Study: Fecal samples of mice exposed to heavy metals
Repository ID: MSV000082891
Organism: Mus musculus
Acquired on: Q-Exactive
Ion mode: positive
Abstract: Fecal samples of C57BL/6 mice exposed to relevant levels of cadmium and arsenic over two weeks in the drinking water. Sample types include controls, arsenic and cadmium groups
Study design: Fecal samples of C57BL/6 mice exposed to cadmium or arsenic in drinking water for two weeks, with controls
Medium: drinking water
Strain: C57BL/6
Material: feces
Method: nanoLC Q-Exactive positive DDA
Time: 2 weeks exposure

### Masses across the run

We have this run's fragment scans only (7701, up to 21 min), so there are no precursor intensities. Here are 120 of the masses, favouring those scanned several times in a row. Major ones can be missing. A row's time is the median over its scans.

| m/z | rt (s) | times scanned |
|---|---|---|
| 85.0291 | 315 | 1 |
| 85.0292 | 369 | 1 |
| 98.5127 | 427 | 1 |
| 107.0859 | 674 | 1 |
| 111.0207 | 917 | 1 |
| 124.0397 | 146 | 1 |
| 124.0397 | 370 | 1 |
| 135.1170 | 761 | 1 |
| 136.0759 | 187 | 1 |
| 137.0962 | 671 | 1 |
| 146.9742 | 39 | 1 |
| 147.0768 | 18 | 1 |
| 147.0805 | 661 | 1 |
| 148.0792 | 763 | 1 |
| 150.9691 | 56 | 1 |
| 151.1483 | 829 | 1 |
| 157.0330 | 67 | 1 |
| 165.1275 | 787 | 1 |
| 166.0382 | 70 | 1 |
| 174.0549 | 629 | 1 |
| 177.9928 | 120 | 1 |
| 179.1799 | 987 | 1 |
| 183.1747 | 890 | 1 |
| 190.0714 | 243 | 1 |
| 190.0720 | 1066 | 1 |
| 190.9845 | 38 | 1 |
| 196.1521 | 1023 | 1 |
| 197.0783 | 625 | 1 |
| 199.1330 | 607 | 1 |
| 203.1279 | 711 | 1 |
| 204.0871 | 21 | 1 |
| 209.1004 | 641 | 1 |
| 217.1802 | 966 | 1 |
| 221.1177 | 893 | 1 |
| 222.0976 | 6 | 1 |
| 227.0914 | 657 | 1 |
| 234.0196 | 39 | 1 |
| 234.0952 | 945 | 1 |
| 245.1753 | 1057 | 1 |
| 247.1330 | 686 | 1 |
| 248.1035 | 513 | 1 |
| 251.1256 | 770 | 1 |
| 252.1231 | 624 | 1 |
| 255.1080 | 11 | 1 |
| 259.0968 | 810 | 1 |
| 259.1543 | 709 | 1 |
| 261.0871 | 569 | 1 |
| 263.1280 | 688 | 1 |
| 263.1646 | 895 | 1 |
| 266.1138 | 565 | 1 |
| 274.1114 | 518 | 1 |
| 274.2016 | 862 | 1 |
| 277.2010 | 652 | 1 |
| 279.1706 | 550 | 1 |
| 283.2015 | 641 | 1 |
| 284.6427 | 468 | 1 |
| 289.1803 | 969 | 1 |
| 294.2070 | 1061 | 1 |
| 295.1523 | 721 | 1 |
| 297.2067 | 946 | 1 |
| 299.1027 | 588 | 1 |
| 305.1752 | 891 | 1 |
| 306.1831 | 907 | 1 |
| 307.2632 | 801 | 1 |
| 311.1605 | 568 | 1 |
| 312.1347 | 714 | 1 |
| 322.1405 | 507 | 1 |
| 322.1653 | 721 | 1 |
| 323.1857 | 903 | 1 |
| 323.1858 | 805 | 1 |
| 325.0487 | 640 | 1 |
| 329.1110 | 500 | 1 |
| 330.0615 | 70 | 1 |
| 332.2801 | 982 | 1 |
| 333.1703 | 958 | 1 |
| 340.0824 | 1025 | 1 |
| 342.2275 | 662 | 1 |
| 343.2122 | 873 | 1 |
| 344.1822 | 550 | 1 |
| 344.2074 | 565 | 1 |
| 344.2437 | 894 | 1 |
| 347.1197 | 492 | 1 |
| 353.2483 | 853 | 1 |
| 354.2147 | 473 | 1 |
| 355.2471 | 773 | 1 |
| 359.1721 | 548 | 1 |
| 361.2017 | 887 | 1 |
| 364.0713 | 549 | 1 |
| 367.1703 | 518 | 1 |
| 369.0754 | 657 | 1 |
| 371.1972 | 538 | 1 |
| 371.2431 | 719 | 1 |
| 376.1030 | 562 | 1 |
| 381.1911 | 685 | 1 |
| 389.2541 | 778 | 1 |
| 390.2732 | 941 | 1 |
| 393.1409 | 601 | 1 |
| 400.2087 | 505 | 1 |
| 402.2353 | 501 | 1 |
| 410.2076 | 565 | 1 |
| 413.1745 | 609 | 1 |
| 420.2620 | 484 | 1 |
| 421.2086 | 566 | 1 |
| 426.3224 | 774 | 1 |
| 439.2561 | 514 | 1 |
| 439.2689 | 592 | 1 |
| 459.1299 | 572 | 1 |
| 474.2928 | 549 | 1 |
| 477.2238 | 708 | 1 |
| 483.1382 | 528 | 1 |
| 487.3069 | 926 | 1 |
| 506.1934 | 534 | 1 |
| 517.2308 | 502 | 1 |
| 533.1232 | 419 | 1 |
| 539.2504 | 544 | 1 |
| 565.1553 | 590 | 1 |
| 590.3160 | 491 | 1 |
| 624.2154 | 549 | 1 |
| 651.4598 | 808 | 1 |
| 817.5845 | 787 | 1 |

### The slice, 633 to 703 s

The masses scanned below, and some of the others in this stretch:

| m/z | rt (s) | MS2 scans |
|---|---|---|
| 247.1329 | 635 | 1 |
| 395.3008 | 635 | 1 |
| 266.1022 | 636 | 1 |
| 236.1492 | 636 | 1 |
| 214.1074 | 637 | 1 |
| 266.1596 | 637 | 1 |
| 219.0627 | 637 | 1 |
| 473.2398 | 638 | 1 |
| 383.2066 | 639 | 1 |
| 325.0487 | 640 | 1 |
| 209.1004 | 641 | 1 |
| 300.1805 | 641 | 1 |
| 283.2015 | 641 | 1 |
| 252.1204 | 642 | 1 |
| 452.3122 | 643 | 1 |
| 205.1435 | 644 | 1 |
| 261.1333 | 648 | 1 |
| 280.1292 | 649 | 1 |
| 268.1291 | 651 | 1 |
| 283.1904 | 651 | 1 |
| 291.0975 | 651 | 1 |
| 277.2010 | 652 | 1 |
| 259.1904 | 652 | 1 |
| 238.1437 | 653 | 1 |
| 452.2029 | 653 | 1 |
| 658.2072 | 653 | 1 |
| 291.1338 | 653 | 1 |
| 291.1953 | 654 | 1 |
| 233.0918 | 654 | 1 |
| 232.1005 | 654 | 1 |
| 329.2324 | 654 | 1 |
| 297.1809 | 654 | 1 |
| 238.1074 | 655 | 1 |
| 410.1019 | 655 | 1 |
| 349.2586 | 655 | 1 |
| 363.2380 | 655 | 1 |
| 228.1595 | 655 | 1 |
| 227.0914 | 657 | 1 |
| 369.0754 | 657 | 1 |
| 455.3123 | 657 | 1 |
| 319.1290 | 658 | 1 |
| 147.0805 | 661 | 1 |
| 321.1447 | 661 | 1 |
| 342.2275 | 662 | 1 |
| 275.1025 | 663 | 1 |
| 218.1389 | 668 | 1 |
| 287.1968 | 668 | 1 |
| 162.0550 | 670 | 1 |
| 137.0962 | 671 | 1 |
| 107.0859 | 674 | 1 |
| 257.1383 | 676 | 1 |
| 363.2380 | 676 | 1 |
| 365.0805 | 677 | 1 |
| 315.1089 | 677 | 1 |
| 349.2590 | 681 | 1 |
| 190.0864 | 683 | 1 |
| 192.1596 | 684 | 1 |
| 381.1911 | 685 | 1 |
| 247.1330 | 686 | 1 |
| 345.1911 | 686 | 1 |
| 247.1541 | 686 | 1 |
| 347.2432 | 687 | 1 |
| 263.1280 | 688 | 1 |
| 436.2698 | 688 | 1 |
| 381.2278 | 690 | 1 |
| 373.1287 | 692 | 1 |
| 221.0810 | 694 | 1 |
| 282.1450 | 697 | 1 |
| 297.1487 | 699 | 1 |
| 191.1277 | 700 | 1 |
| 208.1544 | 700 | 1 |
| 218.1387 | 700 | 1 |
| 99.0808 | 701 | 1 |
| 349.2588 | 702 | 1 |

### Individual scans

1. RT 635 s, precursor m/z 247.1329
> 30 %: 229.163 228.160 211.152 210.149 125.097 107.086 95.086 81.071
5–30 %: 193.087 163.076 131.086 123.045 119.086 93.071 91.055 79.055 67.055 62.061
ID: Low-mass fragments fit 131.086 C10H11+, 119.086 C9H11+, 107.086 C8H11+, 95.086 C7H11+, 93.071 C7H9+, 91.055 C7H7+, 81.071 C6H9+, 79.055 C6H7+, 67.055 C5H7+, 62.061 C2H8NO+. Commonly read as 91.055 (benzyl or tropylium), though other structures fit.

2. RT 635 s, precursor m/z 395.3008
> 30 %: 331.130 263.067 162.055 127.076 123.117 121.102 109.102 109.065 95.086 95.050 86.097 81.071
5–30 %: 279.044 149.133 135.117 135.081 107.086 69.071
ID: Low-mass fragments fit 149.133 C11H17+, 135.117 C10H15+, 123.117 C9H15+, 121.102 C9H13+, 109.102 C8H13+, 109.065 C7H9O+, 107.086 C8H11+, 95.086 C7H11+, 95.050 C6H7O+, 86.097 C5H12N+, 81.071 C6H9+, 69.071 C5H9+. Commonly read as 86.097 (leucine or isoleucine immonium), though other structures fit.

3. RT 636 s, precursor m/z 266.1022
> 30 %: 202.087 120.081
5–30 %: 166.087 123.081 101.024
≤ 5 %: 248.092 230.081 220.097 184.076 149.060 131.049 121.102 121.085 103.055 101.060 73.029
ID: [M+H]+ of C13H15NO5; best candidate, uncertain: N-succinyl-phenylalanine, O=C(O)CCC(=O)NC(Cc1ccccc1)C(=O)O. Likely class: Carboxylic acids and derivatives.
Peak assignments: 202.087 = C12H12NO2+ (CH2O2 + H2O lost); 166.087 = C9H12NO2+ (C4H4O3 lost); 131.049 = C9H7O+ (C4H9NO4 lost); 123.081 = C8H11O+ (C5H5NO4 lost); 121.102 = C9H13+ (C4H3NO5 lost); 120.081 = C8H10N+ (C5H6O5 lost); 101.060 = C5H9O2+ (C8H7NO3 lost); 101.024 = C4H5O3+ (C9H11NO2 lost)
Candidates for C13H15NO5 [M+H]+, with the chance of each: 0.64 N-succinyl-phenylalanine, O=C(O)CCC(=O)NC(Cc1ccccc1)C(=O)O; 0.36 something else

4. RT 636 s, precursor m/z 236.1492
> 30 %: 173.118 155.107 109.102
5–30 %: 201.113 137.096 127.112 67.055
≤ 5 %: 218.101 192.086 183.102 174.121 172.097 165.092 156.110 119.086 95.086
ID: [M+NH4]+ of C10H18O5; best candidate, uncertain: 2-Hydroxydecanedioic acid, O=C(O)CCCCCCCC(O)C(=O)O.
Peak assignments: 201.113 = C10H17O4+ (H2O + NH3 lost); 173.118 = C9H17O3+ (CH5NO2 lost); 155.107 = C9H15O2+; 137.096 = C9H13O+; 127.112 = C8H15O+ (C2H7NO4 lost); 109.102 = C8H13+; 67.055 = C5H7+
Candidates for C10H18O5 [M+NH4]+, with the chance of each: 0.53 2-Hydroxydecanedioic acid, O=C(O)CCCCCCCC(O)C(=O)O; 0.47 something else

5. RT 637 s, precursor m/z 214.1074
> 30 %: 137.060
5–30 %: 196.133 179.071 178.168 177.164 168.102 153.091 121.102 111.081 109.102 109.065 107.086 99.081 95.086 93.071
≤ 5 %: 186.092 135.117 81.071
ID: The ion is C10H16NO4+. This scan alone may not settle the call.
Peak assignments: 179.071 = C10H11O3+ (H2O + NH3 lost); 168.102 = C9H14NO2+ (CH2O2 lost); 153.091 = C9H13O2+ (CH3NO2 lost); 137.060 = C8H9O2+ (C2H7NO2 lost); 121.102 = C9H13+ (CH3NO4 lost); 111.081 = C7H11O+ (C3H5NO3 lost); 109.102 = C8H13+ (C2H3NO4 lost); 109.065 = C7H9O+ (C3H7NO3 lost); 107.086 = C8H11+ (C2H5NO4 lost); 99.081 = C6H11O+ (C4H5NO3 lost); 95.086 = C7H11+ (C3H5NO4 lost); 93.071 = C7H9+ (C3H7NO4 lost); 81.071 = C6H9+ (C4H7NO4 lost)

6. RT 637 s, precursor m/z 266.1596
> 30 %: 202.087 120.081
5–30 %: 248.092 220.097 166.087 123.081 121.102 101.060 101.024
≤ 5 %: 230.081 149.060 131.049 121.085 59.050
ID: Low-mass fragments fit 121.102 C9H13+, 120.081 C8H10N+, 101.060 C5H9O2+. Commonly read as 120.081 (phenylalanine immonium), though other structures fit.

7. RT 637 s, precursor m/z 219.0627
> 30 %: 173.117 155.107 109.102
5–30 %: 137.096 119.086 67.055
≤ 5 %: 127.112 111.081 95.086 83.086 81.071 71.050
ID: Ion formula probably C10H12NaO4+. This ion alone may not settle the call. Some main peaks are unassigned, so the spectrum may be mixed.

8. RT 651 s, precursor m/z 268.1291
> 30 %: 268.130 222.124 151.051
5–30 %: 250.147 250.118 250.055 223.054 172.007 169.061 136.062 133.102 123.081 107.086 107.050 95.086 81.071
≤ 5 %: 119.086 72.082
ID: C12H18N3O4+; most likely C12H17N3O4 as [M+H]+. No structure assigned. Likely class: Carboxylic acids and derivatives.
Peak assignments: 268.130 = precursor; 222.124 = C11H16N3O2+ (CH2O2 lost); 169.061 = C7H9N2O3+ (C5H9NO lost); 151.051 = C7H7N2O2+ (C5H11NO2 lost); 133.102 = C10H13+ (C2H5N3O4 lost); 123.081 = C8H11O+ (C4H7N3O3 lost); 119.086 = C9H11+ (C3H7N3O4 lost); 107.086 = C8H11+ (C4H7N3O4 lost); 107.050 = C7H7O+ (C5H11N3O3 lost); 95.086 = C7H11+ (C5H7N3O4 lost); 81.071 = C6H9+ (C6H9N3O4 lost); 72.082 = C4H10N+ (C8H8N2O4 lost)

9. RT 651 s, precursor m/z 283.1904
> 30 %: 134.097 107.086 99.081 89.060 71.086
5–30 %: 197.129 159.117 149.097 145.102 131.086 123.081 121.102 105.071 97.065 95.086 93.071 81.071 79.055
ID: Low-mass fragments fit 134.097 C9H12N+, 121.102 C9H13+, 107.086 C8H11+, 105.071 C8H9+, 99.081 C6H11O+, 97.065 C6H9O+, 95.086 C7H11+, 93.071 C7H9+, 89.060 C4H9O2+, 81.071 C6H9+, 79.055 C6H7+, 71.086 C5H11+. Commonly read as 89.060 (polyethylene glycol unit), though other structures fit.

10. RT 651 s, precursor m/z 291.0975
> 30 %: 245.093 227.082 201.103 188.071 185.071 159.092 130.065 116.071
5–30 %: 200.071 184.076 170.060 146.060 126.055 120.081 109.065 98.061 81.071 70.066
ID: Likely Malonyltryptophan, O=C(O)CC(=O)NC(Cc1c[nH]c2ccccc12)C(=O)O or a close isomer (C14H14N2O5, [M+H]+).
Peak assignments: 245.093 = C13H13N2O3+ (CH2O2 lost); 227.082 = C13H11N2O2+ (CH2O2 + H2O lost); 201.103 = C12H13N2O+ (C2H2O4 lost); 200.071 = C12H10NO2+ (C2H5NO3 lost); 188.071 = C11H10NO2+ (C3H5NO3 lost); 185.071 = C11H9N2O+ (C3H6O4 lost); 184.076 = C12H10NO+ (C2H5NO4 lost); 170.060 = C11H8NO+ (C3H7NO4 lost); 159.092 = C10H11N2+ (C4H4O5 lost); 146.060 = C9H8NO+ (C5H7NO4 lost); 130.065 = C9H8N+ (C5H7NO5 lost); 126.055 = C6H8NO2+ (C8H7NO3 lost); 120.081 = C8H10N+ (C6H5NO5 lost); 116.071 = C5H10NO2+ (C9H5NO3 lost); 109.065 = C7H9O+ (C7H6N2O4 lost); 98.061 = C5H8NO+ (C9H7NO4 lost); 81.071 = C6H9+; 70.066 = C4H8N+
Candidates for C14H14N2O5 [M+H]+, with the chance of each: 0.21 Malonyltryptophan, O=C(O)CC(=O)NC(Cc1c[nH]c2ccccc12)C(=O)O; 0.79 something else

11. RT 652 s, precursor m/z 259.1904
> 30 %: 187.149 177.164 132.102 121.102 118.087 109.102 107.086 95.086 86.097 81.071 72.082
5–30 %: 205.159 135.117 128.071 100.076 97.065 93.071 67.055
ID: Mass differences fit 3 H2O to 205.159. Low-mass fragments fit 109.102 C8H13+, 97.065 C6H9O+, 95.086 C7H11+, 86.097 C5H12N+, 81.071 C6H9+, 72.082 C4H10N+, 67.055 C5H7+. Commonly read as 86.097 (leucine or isoleucine immonium), though other structures fit.

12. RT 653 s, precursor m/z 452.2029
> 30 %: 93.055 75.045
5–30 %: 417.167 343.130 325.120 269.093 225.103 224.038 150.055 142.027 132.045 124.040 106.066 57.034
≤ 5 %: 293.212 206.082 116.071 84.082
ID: C21H30N3O8+; most likely C21H26N2O8 as [M+NH4]+. No structure assigned. This scan alone may not settle the call.
Peak assignments: 417.167 = C21H25N2O7+ (H2O + NH3 lost); 343.130 = C18H19N2O5+; 325.120 = C18H17N2O4+; 225.103 = C14H13N2O+; 150.055 = C8H8NO2+; 132.045 = C8H6NO+; 124.040 = C6H6NO2+; 106.066 = C7H8N+; 93.055 = C3H9O3+; 75.045 = C3H7O2+; 57.034 = C3H5O+
Candidates for C21H26N2O8 [M+NH4]+, with the chance of each: 0.17 O=C(Nc1ccc(Cc2ccc(NC(=O)OCC(O)CO)cc2)cc1)OCC(O)CO (in silico); 0.05 O=C(Nc1ccc(Cc2ccc(NC(=O)OC(CO)CO)cc2)cc1)OC(CO)CO; 0.78 something else

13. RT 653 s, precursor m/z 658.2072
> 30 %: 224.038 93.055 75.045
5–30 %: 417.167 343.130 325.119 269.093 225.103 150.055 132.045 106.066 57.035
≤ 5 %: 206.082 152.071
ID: Low-mass fragments fit 106.066 C7H8N+, 93.055 C3H9O3+, 75.045 C3H7O2+, 57.035 C3H5O+.

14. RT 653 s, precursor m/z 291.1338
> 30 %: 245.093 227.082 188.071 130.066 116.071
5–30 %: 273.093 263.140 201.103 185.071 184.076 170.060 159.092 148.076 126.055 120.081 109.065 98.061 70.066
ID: Ion formula probably C15H19N2O4+. This scan alone may not settle the call.
Peak assignments: 263.140 = C14H19N2O3+ (CO lost); 245.093 = C13H13N2O3+ (C2H6O lost); 227.082 = C13H11N2O2+; 201.103 = C12H13N2O+ (C3H6O3 lost); 188.071 = C11H10NO2+ (C4H9NO2 lost); 185.071 = C11H9N2O+ (C4H10O3 lost); 184.076 = C12H10NO+ (C3H9NO3 lost); 170.060 = C11H8NO+ (C4H11NO3 lost); 159.092 = C10H11N2+ (C5H8O4 lost); 148.076 = C9H10NO+ (C6H9NO3 lost); 130.066 = C9H8N+ (C6H11NO4 lost); 126.055 = C6H8NO2+ (C9H11NO2 lost); 120.081 = C8H10N+ (C7H9NO4 lost); 116.071 = C5H10NO2+ (C10H9NO2 lost); 109.065 = C7H9O+ (C8H10N2O3 lost); 98.061 = C5H8NO+ (C10H11NO3 lost); 70.066 = C4H8N+

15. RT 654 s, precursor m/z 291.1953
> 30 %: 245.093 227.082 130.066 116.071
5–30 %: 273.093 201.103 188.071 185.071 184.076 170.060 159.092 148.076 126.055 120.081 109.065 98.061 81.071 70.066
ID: Low-mass fragments fit 109.065 C7H9O+, 98.061 C5H8NO+, 81.071 C6H9+, 70.066 C4H8N+. Commonly read as 70.066 (proline immonium), though other structures fit.

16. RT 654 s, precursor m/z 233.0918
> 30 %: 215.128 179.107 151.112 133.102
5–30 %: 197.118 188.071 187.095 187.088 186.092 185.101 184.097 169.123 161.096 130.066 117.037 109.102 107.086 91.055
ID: Mass differences fit CH3NO to 188.071, CH2O2 to 187.088. Low-mass fragments fit 133.102 C10H13+, 130.066 C9H8N+, 109.102 C8H13+, 107.086 C8H11+, 91.055 C7H7+.

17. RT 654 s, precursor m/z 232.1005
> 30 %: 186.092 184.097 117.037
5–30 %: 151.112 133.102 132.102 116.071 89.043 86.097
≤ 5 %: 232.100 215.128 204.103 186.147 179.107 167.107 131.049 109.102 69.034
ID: [M+H]+ of C10H17NO3S; best candidate, uncertain: 1-(4-methylsulfanylbutanoyl)pyrrolidine-2-carboxylic acid, CSCCCC(=O)N1CCCC1C(=O)O. The call may need more than this one scan.
Peak assignments: 232.100 = precursor; 184.097 = C9H14NO3+ (CH4S lost); 151.112 = C10H15O+ (H3NO2S lost); 133.102 = C10H13+; 132.102 = C6H14NO2+ (C4H4OS lost); 131.049 = C9H7O+; 117.037 = C5H9OS+ (C5H9NO2 lost); 116.071 = C5H10NO2+ (C5H8OS lost); 89.043 = C4H9S+ (C6H9NO3 lost); 86.097 = C5H12N+ (C5H6O3S lost)
Candidates for C10H17NO3S [M+H]+, with the chance of each: 0.53 1-(4-methylsulfanylbutanoyl)pyrrolidine-2-carboxylic acid, CSCCCC(=O)N1CCCC1C(=O)O; 0.47 something else

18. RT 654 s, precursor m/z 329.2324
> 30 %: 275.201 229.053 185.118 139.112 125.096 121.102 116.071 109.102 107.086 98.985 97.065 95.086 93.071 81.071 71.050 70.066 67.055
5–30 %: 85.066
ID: Mass differences fit 3 H2O to 275.201. Low-mass fragments fit 121.102 C9H13+, 116.071 C5H10NO2+, 109.102 C8H13+, 107.086 C8H11+, 97.065 C6H9O+, 95.086 C7H11+, 93.071 C7H9+, 85.066 C5H9O+, 81.071 C6H9+, 71.050 C4H7O+, 70.066 C4H8N+, 67.055 C5H7+. Commonly read as 70.066 (proline immonium), though other structures fit.

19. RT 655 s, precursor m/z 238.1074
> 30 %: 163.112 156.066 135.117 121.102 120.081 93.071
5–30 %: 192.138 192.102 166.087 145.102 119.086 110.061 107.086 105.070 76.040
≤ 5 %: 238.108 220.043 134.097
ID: [M+H]+ of C12H15NO4; best candidate, uncertain: N-lactoyl-phenylalanine, CC(O)C(=O)NC(Cc1ccccc1)C(=O)O. Likely class: Carboxylic acids and derivatives. This scan alone may not settle the call.
Peak assignments: 238.108 = precursor; 192.102 = C11H14NO2+ (CH2O2 lost); 166.087 = C9H12NO2+ (C3H4O2 lost); 163.112 = C11H15O+ (CHNO3 lost); 156.066 = C7H10NO3+ (C5H6O lost); 145.102 = C11H13+ (CH3NO4 lost); 135.117 = C10H15+ (C2HNO4 lost); 134.097 = C9H12N+ (C3H4O4 lost); 121.102 = C9H13+ (C3H3NO4 lost); 120.081 = C8H10N+ (C4H6O4 lost); 119.086 = C9H11+ (C3H5NO4 lost); 110.061 = C6H8NO+ (C6H8O3 lost); 107.086 = C8H11+ (C4H5NO4 lost); 105.070 = C8H9+ (C4H7NO4 lost); 93.071 = C7H9+ (C5H7NO4 lost); 76.040 = C2H6NO2+ (C10H10O2 lost)
Candidates for C12H15NO4 [M+H]+, with the chance of each: 0.53 N-lactoyl-phenylalanine, CC(O)C(=O)NC(Cc1ccccc1)C(=O)O; 0.06 3-hydroxypropionyl phenylalanine, O=C(CCO)NC(Cc1ccccc1)C(=O)O; 0.41 something else

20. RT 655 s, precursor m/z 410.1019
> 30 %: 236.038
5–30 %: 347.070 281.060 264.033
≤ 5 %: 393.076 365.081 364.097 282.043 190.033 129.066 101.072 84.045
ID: C17H20N3O7S+; most likely C17H19N3O7S as [M+H]+. No structure assigned.
Peak assignments: 393.076 = C17H17N2O7S+ (NH3 lost); 347.070 = C16H15N2O5S+ (CH5NO2 lost); 281.060 = C12H13N2O4S+ (C5H7NO3 lost); 264.033 = C12H10NO4S+ (C5H10N2O3 lost); 236.038 = C11H10NO3S+ (C6H10N2O4 lost)

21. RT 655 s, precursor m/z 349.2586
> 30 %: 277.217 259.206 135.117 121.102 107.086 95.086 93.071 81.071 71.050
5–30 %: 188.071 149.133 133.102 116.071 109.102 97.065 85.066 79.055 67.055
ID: Low-mass fragments fit 149.133 C11H17+, 135.117 C10H15+, 133.102 C10H13+, 121.102 C9H13+, 116.071 C5H10NO2+, 109.102 C8H13+, 107.086 C8H11+, 97.065 C6H9O+, 95.086 C7H11+, 93.071 C7H9+, 85.066 C5H9O+, 81.071 C6H9+, 79.055 C6H7+, 71.050 C4H7O+, 67.055 C5H7+.

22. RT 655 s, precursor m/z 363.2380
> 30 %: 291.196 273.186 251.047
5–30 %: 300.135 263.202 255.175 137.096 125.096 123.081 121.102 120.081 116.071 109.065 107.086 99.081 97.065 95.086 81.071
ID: Low-mass fragments fit 121.102 C9H13+, 120.081 C8H10N+, 116.071 C5H10NO2+, 109.065 C7H9O+, 107.086 C8H11+, 99.081 C6H11O+, 97.065 C6H9O+, 95.086 C7H11+, 81.071 C6H9+. Commonly read as 120.081 (phenylalanine immonium), though other structures fit.

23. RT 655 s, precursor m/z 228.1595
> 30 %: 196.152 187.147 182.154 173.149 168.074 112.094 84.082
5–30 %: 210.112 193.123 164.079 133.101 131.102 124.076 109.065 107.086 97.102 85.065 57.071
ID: Ion formula probably C12H22NO3+. This scan alone may not settle the call.

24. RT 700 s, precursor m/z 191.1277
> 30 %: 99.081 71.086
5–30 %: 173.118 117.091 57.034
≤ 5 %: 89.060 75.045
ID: C9H19O4+; most likely C9H18O4 as [M+H]+. No structure assigned.
Peak assignments: 173.118 = C9H17O3+ (H2O lost); 117.091 = C6H13O2+ (C3H6O2 lost); 99.081 = C6H11O+ (C3H8O3 lost); 71.086 = C5H11+ (C4H8O4 lost); 57.034 = C3H5O+ (C6H14O3 lost)
Candidates for C9H18O4 [M+H]+, with the chance of each: 0.49 [(2R)-2,3-dihydroxypropyl] hexanoate, CCCCCC(=O)OCC(O)CO; 0.51 something else

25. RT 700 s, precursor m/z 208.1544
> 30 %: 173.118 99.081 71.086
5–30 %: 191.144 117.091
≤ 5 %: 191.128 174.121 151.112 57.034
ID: Comes out with scan 24, and the two masses fit one molecule, C9H18O4, as [M+H]+ there and [M+NH4]+ here. [M+NH4]+ of C9H18O4; best candidate, uncertain: [(2R)-2,3-dihydroxypropyl] hexanoate, CCCCCC(=O)OCC(O)CO.
Peak assignments: 173.118 = C9H17O3+ (H2O + NH3 lost); 117.091 = C6H13O2+ (C3H9NO2 lost); 99.081 = C6H11O+; 71.086 = C5H11+ (C4H11NO4 lost)
Candidates for C9H18O4 [M+NH4]+, with the chance of each: 0.53 [(2R)-2,3-dihydroxypropyl] hexanoate, CCCCCC(=O)OCC(O)CO; 0.47 something else

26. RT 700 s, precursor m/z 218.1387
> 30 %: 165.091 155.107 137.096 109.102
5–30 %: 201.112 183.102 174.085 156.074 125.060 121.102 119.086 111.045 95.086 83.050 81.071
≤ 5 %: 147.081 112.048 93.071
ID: The ion is C10H20NO4+.
Peak assignments: 201.112 = C10H17O4+ (NH3 lost); 183.102 = C10H15O3+ (H2O + NH3 lost); 165.091 = C10H13O2+ (2 H2O + NH3 lost); 155.107 = C9H15O2+ (CH5NO2 lost); 147.081 = C10H11O+; 137.096 = C9H13O+; 125.060 = C7H9O2+; 121.102 = C9H13+; 119.086 = C9H11+; 111.045 = C6H7O2+; 109.102 = C8H13+ (C2H7NO4 lost); 95.086 = C7H11+ (C3H9NO4 lost); 83.050 = C5H7O+ (C5H13NO3 lost); 81.071 = C6H9+ (C4H11NO4 lost)

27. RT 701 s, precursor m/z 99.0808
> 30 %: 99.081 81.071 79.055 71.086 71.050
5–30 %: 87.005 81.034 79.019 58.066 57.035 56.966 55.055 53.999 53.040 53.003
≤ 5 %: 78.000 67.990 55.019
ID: The ion is C6H11O+.
Peak assignments: 99.081 = precursor; 81.071 = C6H9+ (H2O lost); 71.086 = C5H11+ (CO lost); 71.050 = C4H7O+ (C2H4 lost); 57.035 = C3H5O+ (C3H6 lost); 55.055 = C4H7+ (C2H4O lost); 53.040 = C4H5+ (C2H6O lost)

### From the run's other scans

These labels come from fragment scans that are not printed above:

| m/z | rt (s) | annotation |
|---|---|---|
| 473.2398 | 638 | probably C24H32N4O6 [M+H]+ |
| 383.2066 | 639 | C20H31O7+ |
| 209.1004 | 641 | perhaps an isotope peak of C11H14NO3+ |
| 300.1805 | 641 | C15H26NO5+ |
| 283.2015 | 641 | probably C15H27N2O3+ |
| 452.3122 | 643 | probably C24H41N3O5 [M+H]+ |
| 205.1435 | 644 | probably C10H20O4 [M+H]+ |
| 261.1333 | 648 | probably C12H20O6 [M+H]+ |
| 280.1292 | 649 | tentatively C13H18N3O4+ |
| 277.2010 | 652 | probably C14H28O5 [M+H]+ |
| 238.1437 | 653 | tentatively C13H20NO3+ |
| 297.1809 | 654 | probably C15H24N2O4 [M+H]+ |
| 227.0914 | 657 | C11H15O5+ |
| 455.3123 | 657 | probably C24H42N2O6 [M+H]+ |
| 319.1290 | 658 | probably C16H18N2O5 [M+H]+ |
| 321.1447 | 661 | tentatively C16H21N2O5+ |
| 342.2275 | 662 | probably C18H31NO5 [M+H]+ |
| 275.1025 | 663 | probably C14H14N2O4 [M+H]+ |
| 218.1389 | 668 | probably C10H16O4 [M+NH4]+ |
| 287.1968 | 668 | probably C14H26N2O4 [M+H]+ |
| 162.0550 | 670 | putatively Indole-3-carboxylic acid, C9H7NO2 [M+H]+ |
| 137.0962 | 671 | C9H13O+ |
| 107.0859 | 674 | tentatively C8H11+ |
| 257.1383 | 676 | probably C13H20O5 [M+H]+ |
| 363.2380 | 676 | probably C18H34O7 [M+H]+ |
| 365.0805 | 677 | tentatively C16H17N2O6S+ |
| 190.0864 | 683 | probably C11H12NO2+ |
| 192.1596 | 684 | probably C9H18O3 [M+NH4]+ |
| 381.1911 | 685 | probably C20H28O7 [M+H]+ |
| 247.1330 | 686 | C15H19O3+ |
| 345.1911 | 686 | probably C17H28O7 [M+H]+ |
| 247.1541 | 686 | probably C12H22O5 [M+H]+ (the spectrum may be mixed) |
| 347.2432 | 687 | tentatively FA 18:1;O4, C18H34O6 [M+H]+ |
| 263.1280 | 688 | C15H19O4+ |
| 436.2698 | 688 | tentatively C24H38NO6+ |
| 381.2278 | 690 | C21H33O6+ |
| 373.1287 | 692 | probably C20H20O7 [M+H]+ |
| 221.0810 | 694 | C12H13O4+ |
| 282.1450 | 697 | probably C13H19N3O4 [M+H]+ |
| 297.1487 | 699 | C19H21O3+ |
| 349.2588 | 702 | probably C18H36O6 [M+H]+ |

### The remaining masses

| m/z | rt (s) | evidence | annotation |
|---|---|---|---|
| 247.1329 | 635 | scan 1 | not assigned |
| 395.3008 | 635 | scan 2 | not assigned |
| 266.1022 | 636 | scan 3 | tentatively N-succinyl-phenylalanine, C13H15NO5 [M+H]+ |
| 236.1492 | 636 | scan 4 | tentatively 2-Hydroxydecanedioic acid, C10H18O5 [M+NH4]+ |
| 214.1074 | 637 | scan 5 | probably C10H16NO4+ |
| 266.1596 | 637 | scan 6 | not assigned |
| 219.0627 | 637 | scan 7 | tentatively C10H12NaO4+ (the spectrum may be mixed) |
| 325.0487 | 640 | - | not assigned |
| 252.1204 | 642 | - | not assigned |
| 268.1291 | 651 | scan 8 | probably C12H17N3O4 [M+H]+ |
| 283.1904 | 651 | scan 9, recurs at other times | not assigned (perhaps background, or a peak's tail) |
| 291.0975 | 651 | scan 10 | likely Malonyltryptophan or an isomer, C14H14N2O5 [M+H]+ |
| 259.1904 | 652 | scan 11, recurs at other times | not assigned (perhaps background, or a peak's tail) |
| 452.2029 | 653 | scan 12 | probably C21H26N2O8 [M+NH4]+ |
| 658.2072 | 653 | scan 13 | not assigned |
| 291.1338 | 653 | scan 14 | tentatively C15H19N2O4+ |
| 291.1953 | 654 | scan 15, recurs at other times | not assigned (perhaps background, or a peak's tail) |
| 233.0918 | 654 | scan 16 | not assigned |
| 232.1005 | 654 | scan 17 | tentatively 1-(4-methylsulfanylbutanoyl)pyrrolidine-2-carboxylic acid, C10H17NO3S [M+H]+ |
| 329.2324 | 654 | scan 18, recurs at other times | not assigned (perhaps background, or a peak's tail) |
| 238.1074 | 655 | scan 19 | tentatively N-lactoyl-phenylalanine, C12H15NO4 [M+H]+ |
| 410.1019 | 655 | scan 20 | probably C17H19N3O7S [M+H]+ |
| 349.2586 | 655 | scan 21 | not assigned |
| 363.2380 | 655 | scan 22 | not assigned |
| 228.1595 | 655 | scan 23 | tentatively C12H22NO3+ |
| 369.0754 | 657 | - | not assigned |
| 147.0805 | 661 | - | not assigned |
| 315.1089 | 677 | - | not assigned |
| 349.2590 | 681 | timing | probably [2M+H]+ of the molecule that gives 192.1596 (C9H18O3) |
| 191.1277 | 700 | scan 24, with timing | probably [M+H]+ of the molecule that gives 208.1544 (tentatively [(2R)-2,3-dihydroxypropyl] hexanoate) |
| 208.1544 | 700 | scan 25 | tentatively [(2R)-2,3-dihydroxypropyl] hexanoate, C9H18O4 [M+NH4]+ |
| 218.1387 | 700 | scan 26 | C10H20NO4+ |
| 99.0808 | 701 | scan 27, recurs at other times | C6H11O+ (perhaps background, or a peak's tail) |

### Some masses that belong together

- At 684 s, 2 masses probably come from one molecule, C9H18O3: 192.1596 [M+NH4]+ and 349.2590 [2M+H]+.
- At 700 s, 2 masses probably come from one molecule, tentatively [(2R)-2,3-dihydroxypropyl] hexanoate (C9H18O4): 208.1544 [M+NH4]+ and 191.1277 [M+H]+.